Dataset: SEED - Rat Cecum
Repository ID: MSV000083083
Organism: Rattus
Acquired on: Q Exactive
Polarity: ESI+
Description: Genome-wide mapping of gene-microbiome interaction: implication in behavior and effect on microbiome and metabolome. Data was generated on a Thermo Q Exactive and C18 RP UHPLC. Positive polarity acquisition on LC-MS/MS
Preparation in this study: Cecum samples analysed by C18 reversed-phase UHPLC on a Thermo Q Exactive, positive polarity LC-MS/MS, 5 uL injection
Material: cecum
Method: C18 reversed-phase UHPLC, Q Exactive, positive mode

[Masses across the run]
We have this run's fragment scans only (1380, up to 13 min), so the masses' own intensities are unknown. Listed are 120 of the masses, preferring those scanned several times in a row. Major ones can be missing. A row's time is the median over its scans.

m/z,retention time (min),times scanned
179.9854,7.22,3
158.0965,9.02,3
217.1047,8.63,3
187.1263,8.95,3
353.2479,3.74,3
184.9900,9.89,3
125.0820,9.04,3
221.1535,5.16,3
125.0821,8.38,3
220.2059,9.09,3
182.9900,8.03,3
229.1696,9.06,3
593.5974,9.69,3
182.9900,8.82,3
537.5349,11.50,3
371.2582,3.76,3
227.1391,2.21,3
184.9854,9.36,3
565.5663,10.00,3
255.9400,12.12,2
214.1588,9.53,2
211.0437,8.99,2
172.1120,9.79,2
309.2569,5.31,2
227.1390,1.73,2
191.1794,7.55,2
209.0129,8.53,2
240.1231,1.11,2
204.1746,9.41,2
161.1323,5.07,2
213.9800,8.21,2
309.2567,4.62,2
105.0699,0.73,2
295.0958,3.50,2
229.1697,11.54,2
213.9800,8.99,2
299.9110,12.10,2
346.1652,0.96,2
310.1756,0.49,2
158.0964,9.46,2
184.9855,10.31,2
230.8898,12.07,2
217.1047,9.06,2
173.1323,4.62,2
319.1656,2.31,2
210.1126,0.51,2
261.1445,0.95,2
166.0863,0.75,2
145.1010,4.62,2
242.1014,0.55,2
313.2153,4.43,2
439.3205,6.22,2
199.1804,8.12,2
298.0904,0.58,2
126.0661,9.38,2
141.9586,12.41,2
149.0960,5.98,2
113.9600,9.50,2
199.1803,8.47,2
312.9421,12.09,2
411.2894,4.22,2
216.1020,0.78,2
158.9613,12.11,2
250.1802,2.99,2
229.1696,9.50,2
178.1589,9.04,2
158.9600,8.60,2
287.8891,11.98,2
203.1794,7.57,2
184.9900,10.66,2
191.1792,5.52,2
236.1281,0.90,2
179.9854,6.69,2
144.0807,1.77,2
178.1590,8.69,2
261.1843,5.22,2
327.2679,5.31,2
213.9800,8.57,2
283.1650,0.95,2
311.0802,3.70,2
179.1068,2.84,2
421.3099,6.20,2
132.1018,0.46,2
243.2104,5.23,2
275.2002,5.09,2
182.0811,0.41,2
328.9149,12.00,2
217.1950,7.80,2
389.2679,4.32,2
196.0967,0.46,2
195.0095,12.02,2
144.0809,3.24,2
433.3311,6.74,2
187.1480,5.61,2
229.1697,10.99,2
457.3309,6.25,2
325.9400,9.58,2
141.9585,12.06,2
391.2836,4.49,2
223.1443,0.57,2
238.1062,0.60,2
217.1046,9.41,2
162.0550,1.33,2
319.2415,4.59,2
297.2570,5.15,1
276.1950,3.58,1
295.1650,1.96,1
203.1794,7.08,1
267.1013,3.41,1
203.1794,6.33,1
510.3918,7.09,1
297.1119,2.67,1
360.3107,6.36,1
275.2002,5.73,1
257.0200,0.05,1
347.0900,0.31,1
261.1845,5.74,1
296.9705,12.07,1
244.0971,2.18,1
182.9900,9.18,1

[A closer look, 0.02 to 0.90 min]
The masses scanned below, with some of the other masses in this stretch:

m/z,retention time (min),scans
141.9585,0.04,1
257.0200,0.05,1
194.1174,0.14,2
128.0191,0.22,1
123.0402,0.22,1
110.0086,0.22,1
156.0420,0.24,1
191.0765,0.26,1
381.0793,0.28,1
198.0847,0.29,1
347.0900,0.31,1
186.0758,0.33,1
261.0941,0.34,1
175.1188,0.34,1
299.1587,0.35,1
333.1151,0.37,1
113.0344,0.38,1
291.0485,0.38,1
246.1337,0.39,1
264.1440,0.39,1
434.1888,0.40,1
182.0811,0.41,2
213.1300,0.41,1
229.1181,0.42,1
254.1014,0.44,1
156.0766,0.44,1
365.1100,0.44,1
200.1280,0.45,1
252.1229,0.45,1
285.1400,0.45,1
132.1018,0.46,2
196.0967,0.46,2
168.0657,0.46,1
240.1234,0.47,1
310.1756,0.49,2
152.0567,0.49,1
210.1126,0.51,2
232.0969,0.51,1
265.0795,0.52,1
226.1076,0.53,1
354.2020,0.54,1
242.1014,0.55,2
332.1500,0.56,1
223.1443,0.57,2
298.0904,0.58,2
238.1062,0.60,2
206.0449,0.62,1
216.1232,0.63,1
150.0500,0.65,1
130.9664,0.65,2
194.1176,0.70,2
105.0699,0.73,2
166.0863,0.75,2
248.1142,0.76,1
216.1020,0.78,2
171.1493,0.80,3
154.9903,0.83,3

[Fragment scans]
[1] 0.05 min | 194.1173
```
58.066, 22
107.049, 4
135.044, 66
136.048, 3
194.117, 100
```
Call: [M]+ of C11H16NO2; best candidate, uncertain: (4-carboxyphenyl)methyl-trimethylazanium, C[N+](C)(C)Cc1ccc(C(=O)O)cc1. Estimated probability 0.58.
Candidates for C11H16NO2 [M]+, with the chance of each:
  (4-carboxyphenyl)methyl-trimethylazanium, C[N+](C)(C)Cc1ccc(C(=O)O)cc1 (0.58)
  (3-carboxyphenyl)methyl-trimethylazanium, C[N+](C)(C)Cc1cccc(C(=O)O)c1 (0.06)
  other (0.36)
Peak formulas, by exact mass:
  194.117 C11H16NO2+ (precursor)
  135.044 C8H7O2+
  107.049 C7H7O+
  58.066 C3H8N+

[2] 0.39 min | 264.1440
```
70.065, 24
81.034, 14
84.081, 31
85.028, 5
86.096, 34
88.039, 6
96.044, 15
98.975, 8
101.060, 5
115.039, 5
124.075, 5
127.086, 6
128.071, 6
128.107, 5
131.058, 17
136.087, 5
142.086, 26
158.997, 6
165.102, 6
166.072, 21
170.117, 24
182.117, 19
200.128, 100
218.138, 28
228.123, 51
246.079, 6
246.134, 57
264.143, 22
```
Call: C11H22NO6+; most likely C11H21NO6 as [M+H]+. No structure assigned. Estimated probability 0.89. Likely class: Carboxylic acids and derivatives.
Candidates for C11H21NO6 [M+H]+, with the chance of each:
  CC(C)CC(NCC(=O)C(O)C(O)CO)C(=O)O (0.19)
  CC(C)CC(NCC1(O)OCC(O)C1O)C(=O)O (in silico) (0.06)
  other (0.75)
Peak formulas, by exact mass:
  264.143 C11H22NO6+ (precursor)
  246.134 C11H20NO5+
  228.123 C11H18NO4+
  218.138 C10H20NO4+
  200.128 C10H18NO3+
  182.117 C10H16NO2+
  170.117 C9H16NO2+
  142.086 C7H12NO2+
  128.107 C7H14NO+
  128.071 C6H10NO2+
  124.075 C7H10NO+
  115.039 C5H7O3+
  101.060 C5H9O2+
  96.044 C5H6NO+
  88.039 C3H6NO2+
  86.096 C5H12N+
  85.028 C4H5O2+
  84.081 C5H10N+
  81.034 C5H5O+
  70.065 C4H8N+

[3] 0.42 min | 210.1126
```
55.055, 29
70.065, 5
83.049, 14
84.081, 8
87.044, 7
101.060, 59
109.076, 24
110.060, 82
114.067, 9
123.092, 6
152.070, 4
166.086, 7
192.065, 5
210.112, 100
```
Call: Ion formula C11H16NO3+; adduct and structure open. Estimated probability 0.99.
Peak formulas, by exact mass:
  210.112 C11H16NO3+ (precursor)
  166.086 C9H12NO2+
  110.060 C6H8NO+
  101.060 C5H9O2+
  87.044 C4H7O2+
  84.081 C5H10N+
  83.049 C5H7O+
  70.065 C4H8N+
  55.055 C4H7+

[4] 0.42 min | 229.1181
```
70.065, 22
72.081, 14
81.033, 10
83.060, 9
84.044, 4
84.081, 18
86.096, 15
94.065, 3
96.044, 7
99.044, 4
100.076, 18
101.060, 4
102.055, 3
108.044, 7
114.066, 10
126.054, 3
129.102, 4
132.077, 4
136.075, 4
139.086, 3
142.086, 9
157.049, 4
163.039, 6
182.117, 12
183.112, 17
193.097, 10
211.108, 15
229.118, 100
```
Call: Ion formula C10H17N2O4+; adduct and structure open. Estimated probability 0.99.
Peak formulas, by exact mass:
  229.118 C10H17N2O4+ (precursor)
  211.108 C10H15N2O3+
  193.097 C10H13N2O2+
  183.112 C9H15N2O2+
  157.049 C7H9O4+
  142.086 C7H12NO2+
  139.086 C7H11N2O+
  136.075 C8H10NO+
  129.102 C6H13N2O+
  126.054 C6H8NO2+
  108.044 C6H6NO+
  102.055 C4H8NO2+
  101.060 C5H9O2+
  100.076 C5H10NO+
  99.044 C5H7O2+
  96.044 C5H6NO+
  94.065 C6H8N+
  86.096 C5H12N+
  84.081 C5H10N+
  84.044 C4H6NO+
  83.060 C4H7N2+
  81.033 C5H5O+
  72.081 C4H10N+
  70.065 C4H8N+

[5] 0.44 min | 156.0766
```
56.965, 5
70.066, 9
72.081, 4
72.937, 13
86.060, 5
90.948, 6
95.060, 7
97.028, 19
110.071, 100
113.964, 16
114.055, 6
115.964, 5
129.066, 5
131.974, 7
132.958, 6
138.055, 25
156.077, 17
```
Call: [M+H]+ of C6H9N3O2: histidine, NC(Cc1c[nH]cn1)C(=O)O. Estimated probability 0.91.
Candidates for C6H9N3O2 [M+H]+, with the chance of each:
  histidine, NC(Cc1c[nH]cn1)C(=O)O (0.91)
  other (0.09)
Peak formulas, by exact mass:
  156.077 C6H10N3O2+ (precursor)
  129.066 C5H9N2O2+
  114.055 C5H8NO2+
  110.071 C5H8N3+ histidine immonium
  97.028 C5H5O2+
  95.060 C5H7N2+
  86.060 C4H8NO+
  72.081 C4H10N+
  70.066 C4H8N+

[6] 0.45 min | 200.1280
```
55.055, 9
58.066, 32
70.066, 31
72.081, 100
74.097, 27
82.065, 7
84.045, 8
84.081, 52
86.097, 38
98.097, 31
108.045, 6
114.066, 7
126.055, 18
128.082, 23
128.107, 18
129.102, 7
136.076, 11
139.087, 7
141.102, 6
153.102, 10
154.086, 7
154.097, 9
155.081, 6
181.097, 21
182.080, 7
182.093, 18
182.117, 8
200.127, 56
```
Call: Ion formula C10H18NO3+; adduct and structure open. Estimated probability 0.99.
Peak formulas, by exact mass:
  200.127 C10H18NO3+ (precursor)
  182.117 C10H16NO2+
  182.093 C10H14O3+•
  154.086 C8H12NO2+
  136.076 C8H10NO+
  128.107 C7H14NO+
  126.055 C6H8NO2+
  108.045 C6H6NO+
  98.097 C6H12N+
  86.097 C5H12N+
  84.081 C5H10N+
  84.045 C4H6NO+
  82.065 C5H8N+
  74.097 C4H12N+
  72.081 C4H10N+
  70.066 C4H8N+
  58.066 C3H8N+
  55.055 C4H7+

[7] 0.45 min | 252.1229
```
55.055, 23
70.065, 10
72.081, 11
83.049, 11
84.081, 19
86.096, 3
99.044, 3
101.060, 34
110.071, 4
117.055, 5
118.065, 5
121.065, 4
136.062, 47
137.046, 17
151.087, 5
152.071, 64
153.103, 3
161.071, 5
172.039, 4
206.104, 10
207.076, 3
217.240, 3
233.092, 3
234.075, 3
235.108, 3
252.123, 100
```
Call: Ion formula C13H18NO4+; adduct and structure open. Estimated probability 0.99.
Peak formulas, by exact mass:
  252.123 C13H18NO4+ (precursor)
  172.039 C10H6NO2+
  152.071 C8H10NO2+
  121.065 C8H9O+
  118.065 C8H8N+
  117.055 C5H9O3+
  101.060 C5H9O2+
  99.044 C5H7O2+
  86.096 C5H12N+
  84.081 C5H10N+
  83.049 C5H7O+
  72.081 C4H10N+
  70.065 C4H8N+
  55.055 C4H7+

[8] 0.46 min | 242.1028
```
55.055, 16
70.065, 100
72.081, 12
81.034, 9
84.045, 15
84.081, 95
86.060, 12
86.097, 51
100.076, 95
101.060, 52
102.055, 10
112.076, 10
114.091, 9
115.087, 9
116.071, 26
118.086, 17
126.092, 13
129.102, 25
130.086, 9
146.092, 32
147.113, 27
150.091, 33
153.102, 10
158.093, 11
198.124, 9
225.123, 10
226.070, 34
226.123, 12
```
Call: Ion formula C11H16NO5+; adduct and structure open. Estimated probability 0.93. Likely class: Carboxylic acids and derivatives.
Candidates for C11H15NO5 [M+H]+, with the chance of each:
  O=C(O)CC=CCC(=O)N1CCCC1C(=O)O (in silico) (0.09)
  2-[[(2E,4E)-hexa-2,4-dienoyl]amino]pentanedioic acid, CC=CC=CC(=O)NC(CCC(=O)O)C(=O)O (0.06)
  other (0.85)
Peak formulas, by exact mass:
  150.091 C9H12NO+
  130.086 C6H12NO2+
  126.092 C7H12NO+
  118.086 C5H12NO2+
  116.071 C5H10NO2+
  114.091 C6H12NO+
  112.076 C6H10NO+
  102.055 C4H8NO2+
  101.060 C5H9O2+
  100.076 C5H10NO+
  86.097 C5H12N+
  86.060 C4H8NO+
  84.081 C5H10N+
  84.045 C4H6NO+
  81.034 C5H5O+
  72.081 C4H10N+
  70.065 C4H8N+
  55.055 C4H7+

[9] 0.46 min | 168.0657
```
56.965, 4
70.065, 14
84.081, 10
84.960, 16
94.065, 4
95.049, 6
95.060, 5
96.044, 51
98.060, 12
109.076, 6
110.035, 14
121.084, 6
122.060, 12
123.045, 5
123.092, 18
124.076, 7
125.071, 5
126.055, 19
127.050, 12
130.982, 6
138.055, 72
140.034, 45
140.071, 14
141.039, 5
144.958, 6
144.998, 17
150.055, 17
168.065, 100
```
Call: Ion formula C8H10NO3+; adduct and structure open. Estimated probability 0.98.
Peak formulas, by exact mass:
  168.065 C8H10NO3+ (precursor)
  150.055 C8H8NO2+
  140.071 C7H10NO2+
  140.034 C6H6NO3+
  138.055 C7H8NO2+
  126.055 C6H8NO2+
  124.076 C7H10NO+
  123.045 C7H7O2+
  122.060 C7H8NO+
  98.060 C5H8NO+
  96.044 C5H6NO+
  95.049 C6H7O+
  94.065 C6H8N+
  84.081 C5H10N+
  70.065 C4H8N+

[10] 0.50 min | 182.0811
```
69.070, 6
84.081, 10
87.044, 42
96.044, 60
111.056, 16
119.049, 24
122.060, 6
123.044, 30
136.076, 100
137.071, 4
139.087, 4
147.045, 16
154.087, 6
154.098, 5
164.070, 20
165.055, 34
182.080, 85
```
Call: Likely Tyrosine, NC(Cc1ccc(O)cc1)C(=O)O (C9H11NO3, [M+H]+). Estimated probability 0.83.
Candidates for C9H11NO3 [M+H]+, with the chance of each:
  Tyrosine, NC(Cc1ccc(O)cc1)C(=O)O (0.83)
  other (0.17)
Peak formulas, by exact mass:
  182.080 C9H12NO3+ (precursor)
  165.055 C9H9O3+
  164.070 C9H10NO2+
  154.087 C8H12NO2+
  147.045 C9H7O2+
  136.076 C8H10NO+ tyrosine immonium
  123.044 C7H7O2+
  122.060 C7H8NO+
  119.049 C8H7O+
  96.044 C5H6NO+
  87.044 C4H7O2+
  84.081 C5H10N+
  69.070 C5H9+

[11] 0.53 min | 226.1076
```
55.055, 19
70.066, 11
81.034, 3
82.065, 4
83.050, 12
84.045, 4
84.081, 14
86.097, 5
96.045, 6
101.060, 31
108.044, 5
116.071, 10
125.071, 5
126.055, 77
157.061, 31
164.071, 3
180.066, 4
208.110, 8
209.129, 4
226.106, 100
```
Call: Best ion formula, uncertain: C11H16NO4+. Estimated probability 0.63.
Candidates for C11H15NO4 [M+H]+, with the chance of each:
  5-(3-hydroxy-2-methyl-4-oxo-1-pyridinyl)pentanoic acid, Cc1c(O)c(=O)ccn1CCCCC(=O)O (0.35)
  other (0.65)
Peak formulas, by exact mass:
  226.106 C11H16NO4+ (precursor)
  180.066 C9H10NO3+
  164.071 C9H10NO2+
  126.055 C6H8NO2+
  116.071 C5H10NO2+
  108.044 C6H6NO+
  101.060 C5H9O2+
  96.045 C5H6NO+
  86.097 C5H12N+
  84.081 C5H10N+
  84.045 C4H6NO+
  83.050 C5H7O+
  82.065 C5H8N+
  81.034 C5H5O+
  70.066 C4H8N+
  55.055 C4H7+

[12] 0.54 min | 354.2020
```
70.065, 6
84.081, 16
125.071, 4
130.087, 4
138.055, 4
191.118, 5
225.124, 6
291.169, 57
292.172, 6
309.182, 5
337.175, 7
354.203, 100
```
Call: Best ion formula, uncertain: C17H28N3O5+. Estimated probability 0.64.
Peak formulas, by exact mass:
  354.203 C17H28N3O5+ (precursor)
  337.175 C17H25N2O5+
  309.182 C16H25N2O4+
  291.169 C16H23N2O3+
  191.118 C11H15N2O+
  138.055 C7H8NO2+
  130.087 C6H12NO2+
  125.071 C6H9N2O+
  84.081 C5H10N+
  70.065 C4H8N+

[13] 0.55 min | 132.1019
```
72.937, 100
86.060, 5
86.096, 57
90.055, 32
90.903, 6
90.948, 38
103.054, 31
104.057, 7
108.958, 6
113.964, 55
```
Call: C6H14NO2+; most likely C6H13NO2 as [M+H]+. No structure assigned. Much of the strong signal is not assigned to this ion.

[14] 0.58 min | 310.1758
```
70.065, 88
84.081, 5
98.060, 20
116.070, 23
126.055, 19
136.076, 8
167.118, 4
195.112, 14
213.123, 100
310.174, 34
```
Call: Likely Pro-Pro-Pro, O=C(O)C1CCCN1C(=O)C1CCCN1C(=O)C1CCCN1 or a close isomer (C15H23N3O4, [M+H]+). Estimated probability 0.78.
Peak formulas, by exact mass:
  310.174 C15H24N3O4+ (precursor)
  213.123 C10H17N2O3+
  195.112 C10H15N2O2+
  167.118 C9H15N2O+
  136.076 C8H10NO+
  126.055 C6H8NO2+
  116.070 C5H10NO2+
  98.060 C5H8NO+
  84.081 C5H10N+
  70.065 C4H8N+

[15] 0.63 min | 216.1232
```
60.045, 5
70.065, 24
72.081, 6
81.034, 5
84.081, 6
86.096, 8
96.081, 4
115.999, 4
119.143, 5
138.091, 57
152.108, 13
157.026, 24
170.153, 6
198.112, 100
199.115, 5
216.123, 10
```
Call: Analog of swainsonine (OC1CN2CCCC(O)C2C1O); mass difference +42.0106, +C2H2O. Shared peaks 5, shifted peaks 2. That gives C10H17NO4 ([M+H]+). The formula is firmer than the structure.
Peak formulas, by exact mass:
  216.123 C10H18NO4+ (precursor)
  198.112 C10H16NO3+
  152.108 C9H14NO+
  138.091 C8H12NO+
  96.081 C6H10N+
  84.081 C5H10N+
  70.065 C4H8N+
  60.045 C2H6NO+

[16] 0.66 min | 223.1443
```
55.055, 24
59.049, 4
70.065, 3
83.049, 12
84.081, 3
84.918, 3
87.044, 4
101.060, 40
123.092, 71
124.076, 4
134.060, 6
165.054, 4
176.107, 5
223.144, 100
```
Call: Best ion formula, uncertain: C12H19N2O2+. Estimated probability 0.84.
Peak formulas, by exact mass:
  223.144 C12H19N2O2+ (precursor)
  176.107 C11H14NO+
  134.060 C8H8NO+
  124.076 C7H10NO+
  123.092 C7H11N2+
  101.060 C5H9O2+
  87.044 C4H7O2+
  84.081 C5H10N+
  83.049 C5H7O+
  70.065 C4H8N+
  59.049 C3H7O+
  55.055 C4H7+

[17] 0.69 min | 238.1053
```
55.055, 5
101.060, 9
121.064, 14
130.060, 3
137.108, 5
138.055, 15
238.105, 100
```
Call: Best ion formula, uncertain: C10H17NNaO4+. This ion alone may not settle the call. Estimated probability 0.62.
Peak formulas, by exact mass:
  238.105 C10H17NNaO4+ (precursor)
  138.055 C7H8NO2+
  121.064 C8H9O+
  101.060 C5H9O2+
  55.055 C4H7+

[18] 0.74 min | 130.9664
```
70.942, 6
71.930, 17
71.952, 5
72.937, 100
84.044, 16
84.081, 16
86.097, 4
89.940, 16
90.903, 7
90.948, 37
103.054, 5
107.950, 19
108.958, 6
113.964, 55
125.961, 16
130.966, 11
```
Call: Likely inorganic or metal-containing ion. Estimated probability 0.80.

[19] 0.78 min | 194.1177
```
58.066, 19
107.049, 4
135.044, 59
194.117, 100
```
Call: [M]+ of C11H16NO2; best candidate, uncertain: (4-carboxyphenyl)methyl-trimethylazanium, C[N+](C)(C)Cc1ccc(C(=O)O)cc1. Estimated probability 0.58.
Candidates for C11H16NO2 [M]+, with the chance of each:
  (4-carboxyphenyl)methyl-trimethylazanium, C[N+](C)(C)Cc1ccc(C(=O)O)cc1 (0.58)
  (3-carboxyphenyl)methyl-trimethylazanium, C[N+](C)(C)Cc1cccc(C(=O)O)c1 (0.06)
  other (0.36)
Peak formulas, by exact mass:
  194.117 C11H16NO2+ (precursor)
  135.044 C8H7O2+
  107.049 C7H7O+
  58.066 C3H8N+

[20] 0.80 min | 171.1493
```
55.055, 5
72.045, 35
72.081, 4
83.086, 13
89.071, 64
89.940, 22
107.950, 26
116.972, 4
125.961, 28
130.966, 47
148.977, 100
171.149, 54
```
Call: Best ion formula, uncertain: C9H19N2O+. Much of the strong signal is not assigned to this ion.

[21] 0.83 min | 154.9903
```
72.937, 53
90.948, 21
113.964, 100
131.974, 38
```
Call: Likely inorganic or metal-containing ion. Estimated probability 0.80.

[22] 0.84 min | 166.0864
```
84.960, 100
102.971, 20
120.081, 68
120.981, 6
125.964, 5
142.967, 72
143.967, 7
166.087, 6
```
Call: Ion formula C9H12NO2+; adduct and structure open. Much of the strong signal is not assigned to this ion.

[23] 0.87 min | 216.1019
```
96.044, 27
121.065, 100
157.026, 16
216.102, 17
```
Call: C13H14NO2+; most likely C13H13NO2 as [M+H]+. No structure assigned. Estimated probability 0.81.
Peak formulas, by exact mass:
  216.102 C13H14NO2+ (precursor)
  121.065 C8H9O+
  96.044 C5H6NO+

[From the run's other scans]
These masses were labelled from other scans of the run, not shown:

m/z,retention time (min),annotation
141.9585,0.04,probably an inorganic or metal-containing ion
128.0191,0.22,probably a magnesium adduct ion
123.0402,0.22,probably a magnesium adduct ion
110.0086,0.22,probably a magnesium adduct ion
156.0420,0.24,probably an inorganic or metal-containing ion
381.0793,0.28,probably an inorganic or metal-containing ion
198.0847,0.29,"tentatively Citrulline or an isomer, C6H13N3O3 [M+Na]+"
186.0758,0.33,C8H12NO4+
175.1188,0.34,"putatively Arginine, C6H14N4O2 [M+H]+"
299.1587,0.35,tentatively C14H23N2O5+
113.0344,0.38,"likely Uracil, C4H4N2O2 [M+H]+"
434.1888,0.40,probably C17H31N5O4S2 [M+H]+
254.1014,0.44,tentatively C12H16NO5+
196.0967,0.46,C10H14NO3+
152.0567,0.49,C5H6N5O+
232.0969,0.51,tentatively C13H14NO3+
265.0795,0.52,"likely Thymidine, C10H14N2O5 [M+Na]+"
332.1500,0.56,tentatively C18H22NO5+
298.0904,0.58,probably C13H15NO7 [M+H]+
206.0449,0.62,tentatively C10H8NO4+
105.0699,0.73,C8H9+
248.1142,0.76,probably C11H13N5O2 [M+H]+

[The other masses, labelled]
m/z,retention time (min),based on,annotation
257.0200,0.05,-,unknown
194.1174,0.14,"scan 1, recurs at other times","tentatively (4-carboxyphenyl)methyl-trimethylazanium, C11H16NO2 [M]+, usually a lab contaminant (perhaps background, or a peak's tail)"
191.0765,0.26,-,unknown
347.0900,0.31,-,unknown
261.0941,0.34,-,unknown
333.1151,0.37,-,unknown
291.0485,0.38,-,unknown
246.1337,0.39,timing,probably [M+H-H2O]+ of the molecule that gives 264.1440 (C11H21NO6)
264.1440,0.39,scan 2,probably C11H21NO6 [M+H]+
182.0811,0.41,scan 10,"likely Tyrosine, C9H11NO3 [M+H]+"
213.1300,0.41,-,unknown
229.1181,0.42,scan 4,C10H17N2O4+
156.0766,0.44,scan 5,"histidine, C6H9N3O2 [M+H]+"
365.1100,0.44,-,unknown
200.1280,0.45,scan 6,C10H18NO3+
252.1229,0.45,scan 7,C13H18NO4+
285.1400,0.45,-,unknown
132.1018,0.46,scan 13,probably C6H13NO2 [M+H]+ (the spectrum may be mixed)
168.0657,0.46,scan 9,C8H10NO3+
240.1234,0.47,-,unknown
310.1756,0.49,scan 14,"likely Pro-Pro-Pro or an isomer, C15H23N3O4 [M+H]+"
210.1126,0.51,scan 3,C11H16NO3+
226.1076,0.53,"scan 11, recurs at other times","tentatively C11H16NO4+ (perhaps background, or a peak's tail)"
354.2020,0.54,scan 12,tentatively C17H28N3O5+
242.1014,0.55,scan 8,C11H16NO5+
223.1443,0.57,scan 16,tentatively C12H19N2O2+
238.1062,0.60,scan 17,tentatively C10H17NNaO4+
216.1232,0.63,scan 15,probably C10H17NO4 [M+H]+
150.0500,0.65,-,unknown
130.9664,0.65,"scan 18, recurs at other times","probably an inorganic or metal-containing ion (perhaps background, or a peak's tail)"
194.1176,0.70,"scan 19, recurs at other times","tentatively (4-carboxyphenyl)methyl-trimethylazanium, C11H16NO2 [M]+, usually a lab contaminant (perhaps background, or a peak's tail)"
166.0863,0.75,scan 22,probably C9H12NO2+ (the spectrum may be mixed)
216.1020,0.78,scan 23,probably C13H13NO2 [M+H]+
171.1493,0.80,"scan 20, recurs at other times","tentatively C9H19N2O+ (the spectrum may be mixed) (perhaps background, or a peak's tail)"
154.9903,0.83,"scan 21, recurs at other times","probably an inorganic or metal-containing ion (perhaps background, or a peak's tail)"

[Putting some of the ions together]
- At 0.39 min, 2 masses probably come from one molecule, C11H21NO6: 264.1440 [M+H]+ and 246.1337 [M+H-H2O]+.